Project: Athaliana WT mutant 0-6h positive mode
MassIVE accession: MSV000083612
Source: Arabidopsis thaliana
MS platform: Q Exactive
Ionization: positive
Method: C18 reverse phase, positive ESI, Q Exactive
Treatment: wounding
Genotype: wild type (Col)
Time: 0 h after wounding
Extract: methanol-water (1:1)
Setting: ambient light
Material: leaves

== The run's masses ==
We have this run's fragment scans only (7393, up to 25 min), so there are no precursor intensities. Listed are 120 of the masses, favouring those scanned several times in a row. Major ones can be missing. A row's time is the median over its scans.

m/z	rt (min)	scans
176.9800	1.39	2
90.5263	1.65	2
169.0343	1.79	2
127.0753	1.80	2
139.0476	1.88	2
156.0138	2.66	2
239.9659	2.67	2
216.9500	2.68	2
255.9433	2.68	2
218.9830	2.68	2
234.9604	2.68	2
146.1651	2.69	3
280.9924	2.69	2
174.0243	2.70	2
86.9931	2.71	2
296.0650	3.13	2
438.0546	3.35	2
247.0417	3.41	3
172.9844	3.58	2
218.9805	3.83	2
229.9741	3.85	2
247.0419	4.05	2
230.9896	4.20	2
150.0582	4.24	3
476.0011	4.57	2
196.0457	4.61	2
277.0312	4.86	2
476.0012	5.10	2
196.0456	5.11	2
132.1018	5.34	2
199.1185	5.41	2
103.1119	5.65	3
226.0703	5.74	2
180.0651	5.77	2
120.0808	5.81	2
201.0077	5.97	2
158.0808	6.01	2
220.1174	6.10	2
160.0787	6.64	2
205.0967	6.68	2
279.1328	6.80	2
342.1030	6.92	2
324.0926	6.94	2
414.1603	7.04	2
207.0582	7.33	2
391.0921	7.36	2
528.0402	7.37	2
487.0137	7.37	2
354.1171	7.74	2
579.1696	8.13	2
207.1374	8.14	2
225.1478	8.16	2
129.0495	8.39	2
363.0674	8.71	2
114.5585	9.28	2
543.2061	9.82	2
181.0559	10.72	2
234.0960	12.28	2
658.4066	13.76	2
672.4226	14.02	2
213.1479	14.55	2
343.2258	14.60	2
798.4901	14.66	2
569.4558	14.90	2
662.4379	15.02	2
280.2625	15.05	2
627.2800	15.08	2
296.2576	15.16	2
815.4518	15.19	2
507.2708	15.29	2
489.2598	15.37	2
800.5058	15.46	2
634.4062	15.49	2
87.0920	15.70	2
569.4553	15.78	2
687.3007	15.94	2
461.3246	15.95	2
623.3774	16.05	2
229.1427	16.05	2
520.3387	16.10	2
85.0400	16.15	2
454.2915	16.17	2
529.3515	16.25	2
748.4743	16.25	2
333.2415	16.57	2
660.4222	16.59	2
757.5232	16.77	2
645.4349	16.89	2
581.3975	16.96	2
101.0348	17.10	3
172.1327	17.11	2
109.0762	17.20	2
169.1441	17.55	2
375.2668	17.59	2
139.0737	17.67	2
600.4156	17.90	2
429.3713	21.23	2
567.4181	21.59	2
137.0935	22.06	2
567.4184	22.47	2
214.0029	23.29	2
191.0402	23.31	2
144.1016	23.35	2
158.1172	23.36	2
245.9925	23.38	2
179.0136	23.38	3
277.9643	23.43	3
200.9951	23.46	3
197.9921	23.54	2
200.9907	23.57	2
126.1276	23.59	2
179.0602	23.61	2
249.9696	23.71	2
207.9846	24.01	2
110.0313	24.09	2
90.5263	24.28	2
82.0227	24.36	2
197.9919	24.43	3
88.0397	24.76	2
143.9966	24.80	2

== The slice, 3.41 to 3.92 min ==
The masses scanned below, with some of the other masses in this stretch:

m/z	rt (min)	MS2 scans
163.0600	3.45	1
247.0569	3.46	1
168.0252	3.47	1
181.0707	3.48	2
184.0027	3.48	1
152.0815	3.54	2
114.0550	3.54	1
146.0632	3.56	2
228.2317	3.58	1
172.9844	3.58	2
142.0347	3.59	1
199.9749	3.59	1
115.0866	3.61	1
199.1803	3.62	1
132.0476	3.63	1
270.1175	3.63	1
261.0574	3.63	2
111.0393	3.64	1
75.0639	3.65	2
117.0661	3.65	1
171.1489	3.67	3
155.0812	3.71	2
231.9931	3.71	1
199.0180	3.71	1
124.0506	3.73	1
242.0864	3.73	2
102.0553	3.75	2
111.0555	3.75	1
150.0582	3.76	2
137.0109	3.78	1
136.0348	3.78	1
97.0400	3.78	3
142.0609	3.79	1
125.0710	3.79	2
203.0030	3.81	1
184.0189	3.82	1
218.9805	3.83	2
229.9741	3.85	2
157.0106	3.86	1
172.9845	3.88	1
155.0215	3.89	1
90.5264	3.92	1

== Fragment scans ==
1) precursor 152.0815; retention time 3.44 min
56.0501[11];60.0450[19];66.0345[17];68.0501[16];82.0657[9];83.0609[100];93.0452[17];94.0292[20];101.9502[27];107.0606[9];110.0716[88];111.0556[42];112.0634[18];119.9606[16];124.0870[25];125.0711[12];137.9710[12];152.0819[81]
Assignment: Composition C7H10N3O+; not identified further.
Peak assignments:
- 56.0501 = C3H6N+ (C4H4N2O lost)
- 60.0450 = C2H6NO+ (C5H4N2 lost)
- 66.0345 = C4H4N+ (C3H6N2O lost)
- 68.0501 = C4H6N+ (C3H4N2O lost)
- 82.0657 = C5H8N+ (C2H2N2O lost)
- 83.0609 = C4H7N2+ (C3H3NO lost)
- 93.0452 = C5H5N2+ (C2H5NO lost)
- 94.0292 = C5H4NO+ (C2H6N2 lost)
- 107.0606 = C6H7N2+ (CH3NO lost)
- 110.0716 = C5H8N3+ (C2H2O lost)
- 111.0556 = C5H7N2O+ (C2H3N lost)
- 124.0870 = C6H10N3+ (CO lost)
- 125.0711 = C6H9N2O+ (HCN lost)
- 152.0819 = C7H10N3O+ (precursor)

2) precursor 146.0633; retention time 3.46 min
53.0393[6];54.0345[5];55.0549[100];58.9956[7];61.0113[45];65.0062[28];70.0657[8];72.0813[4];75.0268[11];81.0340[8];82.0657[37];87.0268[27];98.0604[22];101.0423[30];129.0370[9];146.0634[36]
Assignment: Composition C6H12NOS+; not identified further.
Peak assignments:
- 53.0393 = C4H5+ (C2H7NOS lost)
- 54.0345 = C3H4N+ (C3H8OS lost)
- 55.0549 = C4H7+ (C2H5NOS lost)
- 58.9956 = C2H3S+ (C4H9NO lost)
- 61.0113 = C2H5S+ (C4H7NO lost)
- 65.0062 = CH5OS+ (C5H7N lost)
- 70.0657 = C4H8N+ (C2H4OS lost)
- 72.0813 = C4H10N+ (C2H2OS lost)
- 75.0268 = C3H7S+ (C3H5NO lost)
- 81.0340 = C5H5O+
- 82.0657 = C5H8N+ (CH4OS lost)
- 87.0268 = C4H7S+ (C2H5NO lost)
- 98.0604 = C5H8NO+ (CH4S lost)
- 101.0423 = C5H9S+ (CH3NO lost)
- 129.0370 = C6H9OS+ (NH3 lost)
- 146.0634 = C6H12NOS+ (precursor)

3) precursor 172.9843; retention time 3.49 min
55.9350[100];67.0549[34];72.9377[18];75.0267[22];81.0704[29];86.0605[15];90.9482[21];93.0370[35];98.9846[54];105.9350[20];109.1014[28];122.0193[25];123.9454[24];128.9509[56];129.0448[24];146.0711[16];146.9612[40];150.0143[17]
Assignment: Likely inorganic or metal-containing ion.

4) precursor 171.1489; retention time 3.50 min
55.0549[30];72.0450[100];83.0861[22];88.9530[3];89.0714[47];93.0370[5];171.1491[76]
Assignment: C9H19N2O+; most likely C9H18N2O as [M+H]+. No structure assigned.
Peak assignments:
- 55.0549 = C4H7+ (C5H12N2O lost)
- 72.0450 = C3H6NO+ (C6H13N lost)
- 83.0861 = C6H11+ (C3H8N2O lost)
- 89.0714 = C3H9N2O+ (C6H10 lost)
- 171.1491 = C9H19N2O+ (precursor)
Possible structures for C9H18N2O [M+H]+ (probability):
- 3-Cyclohexyl-1,1-dimethylurea, CN(C)C(=O)NC1CCCCC1, p=37%
- something else, p=63%

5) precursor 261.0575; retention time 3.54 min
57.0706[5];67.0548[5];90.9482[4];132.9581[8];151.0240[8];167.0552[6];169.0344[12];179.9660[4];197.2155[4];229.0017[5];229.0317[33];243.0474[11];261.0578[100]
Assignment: Best ion formula, uncertain: C8H14NaO8+.
Peak assignments:
- 57.0706 = C4H9+
- 67.0548 = C5H7+ (C3H7NaO8 lost)
- 151.0240 = C4H7O6+ (C4H7NaO2 lost)
- 167.0552 = C5H11O6+ (C3H3NaO2 lost)
- 169.0344 = C4H9O7+ (C4H5NaO lost)
- 229.0317 = C7H10NaO7+ (CH4O lost)
- 243.0474 = C8H12NaO7+ (H2O lost)
- 261.0578 = C8H14NaO8+ (precursor)
Possible structures for C8H14O8 [M+Na]+ (probability):
- 3-Deoxy-manno-oct-2-ulosonic acid, O=C(O)C1(O)CC(O)C(O)C(C(O)CO)O1, p=16%
- something else, p=84%

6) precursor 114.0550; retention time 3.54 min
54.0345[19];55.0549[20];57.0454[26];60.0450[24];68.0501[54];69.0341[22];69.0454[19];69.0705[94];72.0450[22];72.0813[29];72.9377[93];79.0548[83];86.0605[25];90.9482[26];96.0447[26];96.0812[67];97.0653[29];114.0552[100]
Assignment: Best ion formula, uncertain: C5H8NO2+.

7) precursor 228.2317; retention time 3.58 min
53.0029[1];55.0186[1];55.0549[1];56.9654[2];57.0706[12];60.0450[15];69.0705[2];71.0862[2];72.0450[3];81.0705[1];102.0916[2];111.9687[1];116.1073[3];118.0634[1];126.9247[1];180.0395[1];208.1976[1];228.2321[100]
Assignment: C14H30NO+; most likely C14H29NO as [M+H]+. No structure assigned.
Peak assignments:
- 55.0186 = C3H3O+
- 55.0549 = C4H7+ (C10H23NO lost)
- 57.0706 = C4H9+ (C10H21NO lost)
- 60.0450 = C2H6NO+ (C12H24 lost)
- 69.0705 = C5H9+ (C9H21NO lost)
- 71.0862 = C5H11+ (C9H19NO lost)
- 72.0450 = C3H6NO+ (C11H24 lost)
- 81.0705 = C6H9+
- 102.0916 = C5H12NO+ (C9H18 lost)
- 116.1073 = C6H14NO+ (C8H16 lost)
- 228.2321 = C14H30NO+ (precursor)

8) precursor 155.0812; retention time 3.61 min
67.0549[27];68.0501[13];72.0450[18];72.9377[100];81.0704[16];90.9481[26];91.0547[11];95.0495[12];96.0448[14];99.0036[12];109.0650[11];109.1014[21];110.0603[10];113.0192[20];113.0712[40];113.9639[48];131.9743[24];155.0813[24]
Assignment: Composition C7H11N2O2+; not identified further. This scan alone may not settle the call. Some main peaks are unassigned, so the spectrum may be mixed.

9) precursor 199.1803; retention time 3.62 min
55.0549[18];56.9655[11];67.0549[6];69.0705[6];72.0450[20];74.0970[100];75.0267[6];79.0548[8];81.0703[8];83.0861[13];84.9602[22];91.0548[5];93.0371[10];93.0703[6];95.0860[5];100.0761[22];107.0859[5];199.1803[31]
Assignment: C11H23N2O+; most likely C11H22N2O as [M+H]+. No structure assigned. This scan alone may not settle the call.
Peak assignments:
- 55.0549 = C4H7+ (C7H16N2O lost)
- 67.0549 = C5H7+ (C6H16N2O lost)
- 69.0705 = C5H9+ (C6H14N2O lost)
- 72.0450 = C3H6NO+ (C8H17N lost)
- 74.0970 = C4H12N+ (C7H11NO lost)
- 79.0548 = C6H7+
- 81.0703 = C6H9+ (C5H14N2O lost)
- 83.0861 = C6H11+ (C5H12N2O lost)
- 91.0548 = C7H7+
- 93.0703 = C7H9+
- 95.0860 = C7H11+ (C4H12N2O lost)
- 100.0761 = C5H10NO+ (C6H13N lost)
- 107.0859 = C8H11+
- 199.1803 = C11H23N2O+ (precursor)
Possible structures for C11H22N2O [M+H]+ (probability):
- 3-cyclohexyl-1,1-diethylurea, CCN(CC)C(=O)NC1CCCCC1, p=18%
- 3-(cyclopentylmethyl)-1,1-diethylurea, CCN(CC)C(=O)NCC1CCCC1, p=3%
- something else, p=79%

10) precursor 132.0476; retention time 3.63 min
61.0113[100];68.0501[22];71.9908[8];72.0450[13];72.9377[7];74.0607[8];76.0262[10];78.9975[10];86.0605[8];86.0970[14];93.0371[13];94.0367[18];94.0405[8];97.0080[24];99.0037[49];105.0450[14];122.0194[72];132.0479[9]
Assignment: By mass alone: 86.0605 C4H8NO+, 74.0607 C3H8NO+, 72.0450 C3H6NO+, 68.0501 C4H6N+.

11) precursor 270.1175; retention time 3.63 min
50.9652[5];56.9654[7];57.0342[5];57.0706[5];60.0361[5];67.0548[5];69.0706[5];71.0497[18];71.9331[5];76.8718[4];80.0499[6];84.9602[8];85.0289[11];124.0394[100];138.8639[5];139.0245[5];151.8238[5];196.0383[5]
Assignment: By mass alone: 124.0394 C6H6NO2+, 85.0289 C4H5O2+, 80.0499 C5H6N+, 71.0497 C4H7O+, 69.0706 C5H9+, 67.0548 C5H7+.

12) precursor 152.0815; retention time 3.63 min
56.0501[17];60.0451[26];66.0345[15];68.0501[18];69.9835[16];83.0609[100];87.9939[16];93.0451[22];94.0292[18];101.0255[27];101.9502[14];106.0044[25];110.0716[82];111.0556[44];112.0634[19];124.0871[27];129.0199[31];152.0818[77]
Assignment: Best ion formula, uncertain: C7H10N3O+.
Peak assignments:
- 56.0501 = C3H6N+ (C4H4N2O lost)
- 60.0451 = C2H6NO+ (C5H4N2 lost)
- 66.0345 = C4H4N+ (C3H6N2O lost)
- 68.0501 = C4H6N+ (C3H4N2O lost)
- 83.0609 = C4H7N2+ (C3H3NO lost)
- 93.0451 = C5H5N2+ (C2H5NO lost)
- 94.0292 = C5H4NO+ (C2H6N2 lost)
- 110.0716 = C5H8N3+ (C2H2O lost)
- 111.0556 = C5H7N2O+ (C2H3N lost)
- 124.0871 = C6H10N3+ (CO lost)
- 152.0818 = C7H10N3O+ (precursor)

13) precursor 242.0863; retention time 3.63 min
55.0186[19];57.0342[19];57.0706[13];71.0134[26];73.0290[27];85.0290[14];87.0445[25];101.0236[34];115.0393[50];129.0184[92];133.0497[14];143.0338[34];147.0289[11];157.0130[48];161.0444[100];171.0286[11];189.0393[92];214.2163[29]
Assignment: C7H16NO8+; most likely C7H12O8 as [M+NH4]+. No structure assigned.
Peak assignments:
- 55.0186 = C3H3O+
- 57.0342 = C3H5O+ (C4H11NO7 lost)
- 57.0706 = C4H9+ (C3H7NO8 lost)
- 71.0134 = C3H3O2+
- 73.0290 = C3H5O2+ (C4H11NO6 lost)
- 85.0290 = C4H5O2+
- 87.0445 = C4H7O2+ (C3H9NO6 lost)
- 101.0236 = C4H5O3+
- 115.0393 = C5H7O3+
- 129.0184 = C5H5O4+
- 133.0497 = C5H9O4+ (C2H7NO4 lost)
- 143.0338 = C6H7O4+
- 147.0289 = C5H7O5+
- 157.0130 = C6H5O5+
- 161.0444 = C6H9O5+
- 171.0286 = C7H7O5+
- 189.0393 = C7H9O6+ (2 H2O + NH3 lost)

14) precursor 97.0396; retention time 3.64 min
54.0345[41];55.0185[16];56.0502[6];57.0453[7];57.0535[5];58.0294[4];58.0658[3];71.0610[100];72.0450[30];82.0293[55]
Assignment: Best ion formula, uncertain: C4H5N2O+. Some main peaks are unassigned, so the spectrum may be mixed.

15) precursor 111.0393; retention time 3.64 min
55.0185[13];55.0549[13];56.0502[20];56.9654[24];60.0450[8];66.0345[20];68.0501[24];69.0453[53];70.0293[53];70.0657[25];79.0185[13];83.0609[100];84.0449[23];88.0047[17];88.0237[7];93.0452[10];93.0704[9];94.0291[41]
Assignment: By mass alone: 60.0450 C2H6NO+.

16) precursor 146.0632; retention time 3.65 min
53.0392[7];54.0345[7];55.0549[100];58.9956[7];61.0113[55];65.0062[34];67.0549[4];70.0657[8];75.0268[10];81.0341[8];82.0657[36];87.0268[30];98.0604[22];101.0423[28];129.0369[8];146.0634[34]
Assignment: Composition C6H12NOS+; not identified further. Likely class: Sulfoxides.
Peak assignments:
- 53.0392 = C4H5+ (C2H7NOS lost)
- 54.0345 = C3H4N+ (C3H8OS lost)
- 55.0549 = C4H7+ (C2H5NOS lost)
- 58.9956 = C2H3S+ (C4H9NO lost)
- 61.0113 = C2H5S+ (C4H7NO lost)
- 65.0062 = CH5OS+ (C5H7N lost)
- 70.0657 = C4H8N+ (C2H4OS lost)
- 75.0268 = C3H7S+ (C3H5NO lost)
- 81.0341 = C5H5O+
- 82.0657 = C5H8N+ (CH4OS lost)
- 87.0268 = C4H7S+ (C2H5NO lost)
- 98.0604 = C5H8NO+ (CH4S lost)
- 101.0423 = C5H9S+ (CH3NO lost)
- 129.0369 = C6H9OS+ (NH3 lost)
- 146.0634 = C6H12NOS+ (precursor)

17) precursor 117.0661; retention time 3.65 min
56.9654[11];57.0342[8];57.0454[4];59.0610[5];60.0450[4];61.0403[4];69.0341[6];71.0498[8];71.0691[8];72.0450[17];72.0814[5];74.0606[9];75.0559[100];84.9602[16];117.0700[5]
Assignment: C4H9N2O2+; most likely C4H8N2O2 as [M+H]+. No structure assigned.
Peak assignments:
- 57.0342 = C3H5O+ (CH4N2O lost)
- 59.0610 = C2H7N2+ (C2H2O2 lost)
- 72.0450 = C3H6NO+ (CH3NO lost)
- 74.0606 = C3H8NO+ (HNCO lost)
- 75.0559 = C2H7N2O+ (C2H2O lost)
Possible structures for C4H8N2O2 [M+H]+ (probability):
- CC(=O)NNC(C)=O, p=20%
- N-Acetylglycinamide, CC(=O)NCC(N)=O, p=11%
- N-(formamidomethyl)acetamide, CC(=O)NCNC=O, p=5%
- something else, p=64%

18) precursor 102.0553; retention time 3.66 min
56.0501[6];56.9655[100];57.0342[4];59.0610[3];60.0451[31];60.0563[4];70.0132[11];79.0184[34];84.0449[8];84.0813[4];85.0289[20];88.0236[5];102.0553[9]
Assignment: Best ion formula, uncertain: C4H8NO2+. Some main peaks are unassigned, so the spectrum may be mixed.

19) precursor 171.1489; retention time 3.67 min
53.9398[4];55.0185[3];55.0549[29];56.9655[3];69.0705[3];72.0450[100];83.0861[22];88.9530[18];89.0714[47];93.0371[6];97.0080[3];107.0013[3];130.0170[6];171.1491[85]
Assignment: C9H19N2O+; most likely C9H18N2O as [M+H]+. No structure assigned.
Peak assignments:
- 55.0549 = C4H7+ (C5H12N2O lost)
- 72.0450 = C3H6NO+ (C6H13N lost)
- 83.0861 = C6H11+ (C3H8N2O lost)
- 89.0714 = C3H9N2O+ (C6H10 lost)
- 171.1491 = C9H19N2O+ (precursor)
Possible structures for C9H18N2O [M+H]+ (probability):
- 3-Cyclohexyl-1,1-dimethylurea, CN(C)C(=O)NC1CCCCC1, p=37%
- something else, p=63%

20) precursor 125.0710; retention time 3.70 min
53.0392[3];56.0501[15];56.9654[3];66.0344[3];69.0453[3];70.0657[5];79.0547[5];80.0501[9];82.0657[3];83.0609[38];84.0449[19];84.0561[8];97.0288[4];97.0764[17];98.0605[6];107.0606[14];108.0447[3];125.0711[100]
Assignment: Composition C6H9N2O+; not identified further.
Peak assignments:
- 53.0392 = C4H5+ (C2H4N2O lost)
- 56.0501 = C3H6N+ (C3H3NO lost)
- 66.0344 = C4H4N+ (C2H5NO lost)
- 69.0453 = C3H5N2+ (C3H4O lost)
- 70.0657 = C4H8N+ (C2HNO lost)
- 80.0501 = C5H6N+ (CH3NO lost)
- 82.0657 = C5H8N+ (HNCO lost)
- 83.0609 = C4H7N2+ (C2H2O lost)
- 84.0449 = C4H6NO+ (C2H3N lost)
- 97.0764 = C5H9N2+ (CO lost)
- 98.0605 = C5H8NO+ (HCN lost)
- 107.0606 = C6H7N2+ (H2O lost)
- 108.0447 = C6H6NO+ (NH3 lost)
- 125.0711 = C6H9N2O+ (precursor)

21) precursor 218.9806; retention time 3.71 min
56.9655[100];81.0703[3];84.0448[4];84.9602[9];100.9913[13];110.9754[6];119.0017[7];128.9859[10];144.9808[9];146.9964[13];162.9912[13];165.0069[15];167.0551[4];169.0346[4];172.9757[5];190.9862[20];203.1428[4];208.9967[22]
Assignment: Probably not a sample metabolite as such: calcium adduct ion, CaC5H7O7+.

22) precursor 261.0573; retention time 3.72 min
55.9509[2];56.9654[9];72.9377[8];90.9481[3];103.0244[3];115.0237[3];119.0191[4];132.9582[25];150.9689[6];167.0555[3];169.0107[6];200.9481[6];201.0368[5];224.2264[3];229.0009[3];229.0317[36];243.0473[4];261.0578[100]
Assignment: C8H14NaO8+; most likely C8H14O8 as [M+Na]+. No structure assigned.

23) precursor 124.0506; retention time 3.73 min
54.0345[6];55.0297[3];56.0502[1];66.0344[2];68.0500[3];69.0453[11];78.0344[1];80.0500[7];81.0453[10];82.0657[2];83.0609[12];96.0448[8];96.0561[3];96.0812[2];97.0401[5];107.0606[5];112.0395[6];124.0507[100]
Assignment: Best ion formula, uncertain: C5H6N3O+. This spectrum alone may not be enough to confirm it.
Peak assignments:
- 54.0345 = C3H4N+ (C2H2N2O lost)
- 55.0297 = C2H3N2+ (C3H3NO lost)
- 56.0502 = C3H6N+ (C2N2O lost)
- 66.0344 = C4H4N+ (CH2N2O lost)
- 68.0500 = C4H6N+ (CN2O lost)
- 69.0453 = C3H5N2+ (C2HNO lost)
- 81.0453 = C4H5N2+ (HNCO lost)
- 96.0561 = C4H6N3+ (CO lost)
- 97.0401 = C4H5N2O+ (HCN lost)
- 124.0507 = C5H6N3O+ (precursor)
Possible structures for C5H5N3O [M+H]+ (probability):
- Pyrazinamide, NC(=O)c1cnccn1, p=27%
- something else, p=73%

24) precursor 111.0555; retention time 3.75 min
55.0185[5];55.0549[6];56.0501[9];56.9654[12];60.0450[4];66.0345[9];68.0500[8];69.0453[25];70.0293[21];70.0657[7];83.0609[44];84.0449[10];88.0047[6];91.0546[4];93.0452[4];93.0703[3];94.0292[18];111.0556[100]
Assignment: Composition C5H7N2O+; not identified further.
Peak assignments:
- 55.0185 = C3H3O+ (C2H4N2 lost)
- 55.0549 = C4H7+ (CN2O lost)
- 56.0501 = C3H6N+ (C2HNO lost)
- 66.0345 = C4H4N+ (CH3NO lost)
- 68.0500 = C4H6N+ (HNCO lost)
- 69.0453 = C3H5N2+ (C2H2O lost)
- 70.0293 = C3H4NO+ (C2H3N lost)
- 83.0609 = C4H7N2+ (CO lost)
- 84.0449 = C4H6NO+ (HCN lost)
- 93.0452 = C5H5N2+ (H2O lost)
- 94.0292 = C5H4NO+ (NH3 lost)
- 111.0556 = C5H7N2O+ (precursor)

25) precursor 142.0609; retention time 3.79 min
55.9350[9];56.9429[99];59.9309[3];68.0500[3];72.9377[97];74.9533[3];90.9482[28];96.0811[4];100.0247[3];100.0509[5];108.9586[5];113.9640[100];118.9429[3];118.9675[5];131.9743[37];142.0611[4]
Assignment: Likely inorganic or metal-containing ion.

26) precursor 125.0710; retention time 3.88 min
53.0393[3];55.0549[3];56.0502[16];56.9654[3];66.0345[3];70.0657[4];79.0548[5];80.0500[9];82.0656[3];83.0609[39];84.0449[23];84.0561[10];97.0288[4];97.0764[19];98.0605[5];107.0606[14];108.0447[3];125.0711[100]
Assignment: Composition C6H9N2O+; not identified further.
Peak assignments:
- 53.0393 = C4H5+ (C2H4N2O lost)
- 55.0549 = C4H7+ (C2H2N2O lost)
- 56.0502 = C3H6N+ (C3H3NO lost)
- 66.0345 = C4H4N+ (C2H5NO lost)
- 70.0657 = C4H8N+ (C2HNO lost)
- 80.0500 = C5H6N+ (CH3NO lost)
- 82.0656 = C5H8N+ (HNCO lost)
- 83.0609 = C4H7N2+ (C2H2O lost)
- 84.0449 = C4H6NO+ (C2H3N lost)
- 97.0764 = C5H9N2+ (CO lost)
- 98.0605 = C5H8NO+ (HCN lost)
- 107.0606 = C6H7N2+ (H2O lost)
- 108.0447 = C6H6NO+ (NH3 lost)
- 125.0711 = C6H9N2O+ (precursor)

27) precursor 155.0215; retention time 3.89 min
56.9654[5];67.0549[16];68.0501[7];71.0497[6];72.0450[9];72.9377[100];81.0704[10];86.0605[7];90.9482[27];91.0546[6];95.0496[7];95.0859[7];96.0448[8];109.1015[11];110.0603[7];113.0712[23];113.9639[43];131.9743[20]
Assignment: Best ion formula, uncertain: C4H8KN2O2+. This ion alone may not settle the call. Some main peaks are unassigned, so the spectrum may be mixed.

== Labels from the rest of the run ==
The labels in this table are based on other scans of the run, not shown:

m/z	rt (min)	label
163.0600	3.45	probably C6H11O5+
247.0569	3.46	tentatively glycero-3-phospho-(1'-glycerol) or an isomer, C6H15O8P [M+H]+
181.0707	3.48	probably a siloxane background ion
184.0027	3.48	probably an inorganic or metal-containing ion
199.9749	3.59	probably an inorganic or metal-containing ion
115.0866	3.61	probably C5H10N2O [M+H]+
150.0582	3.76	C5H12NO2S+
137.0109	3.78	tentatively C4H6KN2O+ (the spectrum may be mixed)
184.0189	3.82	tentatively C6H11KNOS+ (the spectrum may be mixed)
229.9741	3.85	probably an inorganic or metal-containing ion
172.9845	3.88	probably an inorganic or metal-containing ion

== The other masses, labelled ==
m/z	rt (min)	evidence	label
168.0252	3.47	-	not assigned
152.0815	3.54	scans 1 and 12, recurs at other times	C7H10N3O+ (perhaps background, or a peak's tail)
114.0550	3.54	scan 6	tentatively C5H8NO2+
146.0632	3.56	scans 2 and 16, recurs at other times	C6H12NOS+ (perhaps background, or a peak's tail)
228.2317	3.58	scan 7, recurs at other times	probably C14H29NO [M+H]+ (perhaps background, or a peak's tail)
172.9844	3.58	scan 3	probably an inorganic or metal-containing ion
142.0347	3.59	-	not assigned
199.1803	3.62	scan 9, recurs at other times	probably C11H22N2O [M+H]+ (perhaps background, or a peak's tail)
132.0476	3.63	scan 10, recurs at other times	not assigned (perhaps background, or a peak's tail)
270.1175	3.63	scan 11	not assigned
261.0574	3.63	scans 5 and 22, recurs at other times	probably C8H14O8 [M+Na]+ (perhaps background, or a peak's tail)
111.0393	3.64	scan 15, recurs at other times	not assigned (perhaps background, or a peak's tail)
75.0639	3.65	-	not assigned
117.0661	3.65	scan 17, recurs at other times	probably C4H8N2O2 [M+H]+ (perhaps background, or a peak's tail)
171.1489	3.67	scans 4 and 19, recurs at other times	probably C9H18N2O [M+H]+ (perhaps background, or a peak's tail)
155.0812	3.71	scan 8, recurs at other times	probably C7H11N2O2+ (the spectrum may be mixed) (perhaps background, or a peak's tail)
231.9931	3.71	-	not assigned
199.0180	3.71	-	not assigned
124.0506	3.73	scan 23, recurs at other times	tentatively C5H6N3O+ (perhaps background, or a peak's tail)
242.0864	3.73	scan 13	probably C7H12O8 [M+NH4]+
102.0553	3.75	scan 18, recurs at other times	tentatively C4H8NO2+ (the spectrum may be mixed) (perhaps background, or a peak's tail)
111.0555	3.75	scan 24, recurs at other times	C5H7N2O+ (perhaps background, or a peak's tail)
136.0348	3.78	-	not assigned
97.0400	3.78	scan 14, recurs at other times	tentatively C4H5N2O+ (the spectrum may be mixed) (perhaps background, or a peak's tail)
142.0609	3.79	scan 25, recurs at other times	probably an inorganic or metal-containing ion (perhaps background, or a peak's tail)
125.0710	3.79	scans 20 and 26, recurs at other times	C6H9N2O+ (perhaps background, or a peak's tail)
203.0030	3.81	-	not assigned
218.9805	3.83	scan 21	probably a calcium adduct ion
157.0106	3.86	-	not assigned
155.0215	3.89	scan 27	tentatively C4H8KN2O2+ (the spectrum may be mixed)
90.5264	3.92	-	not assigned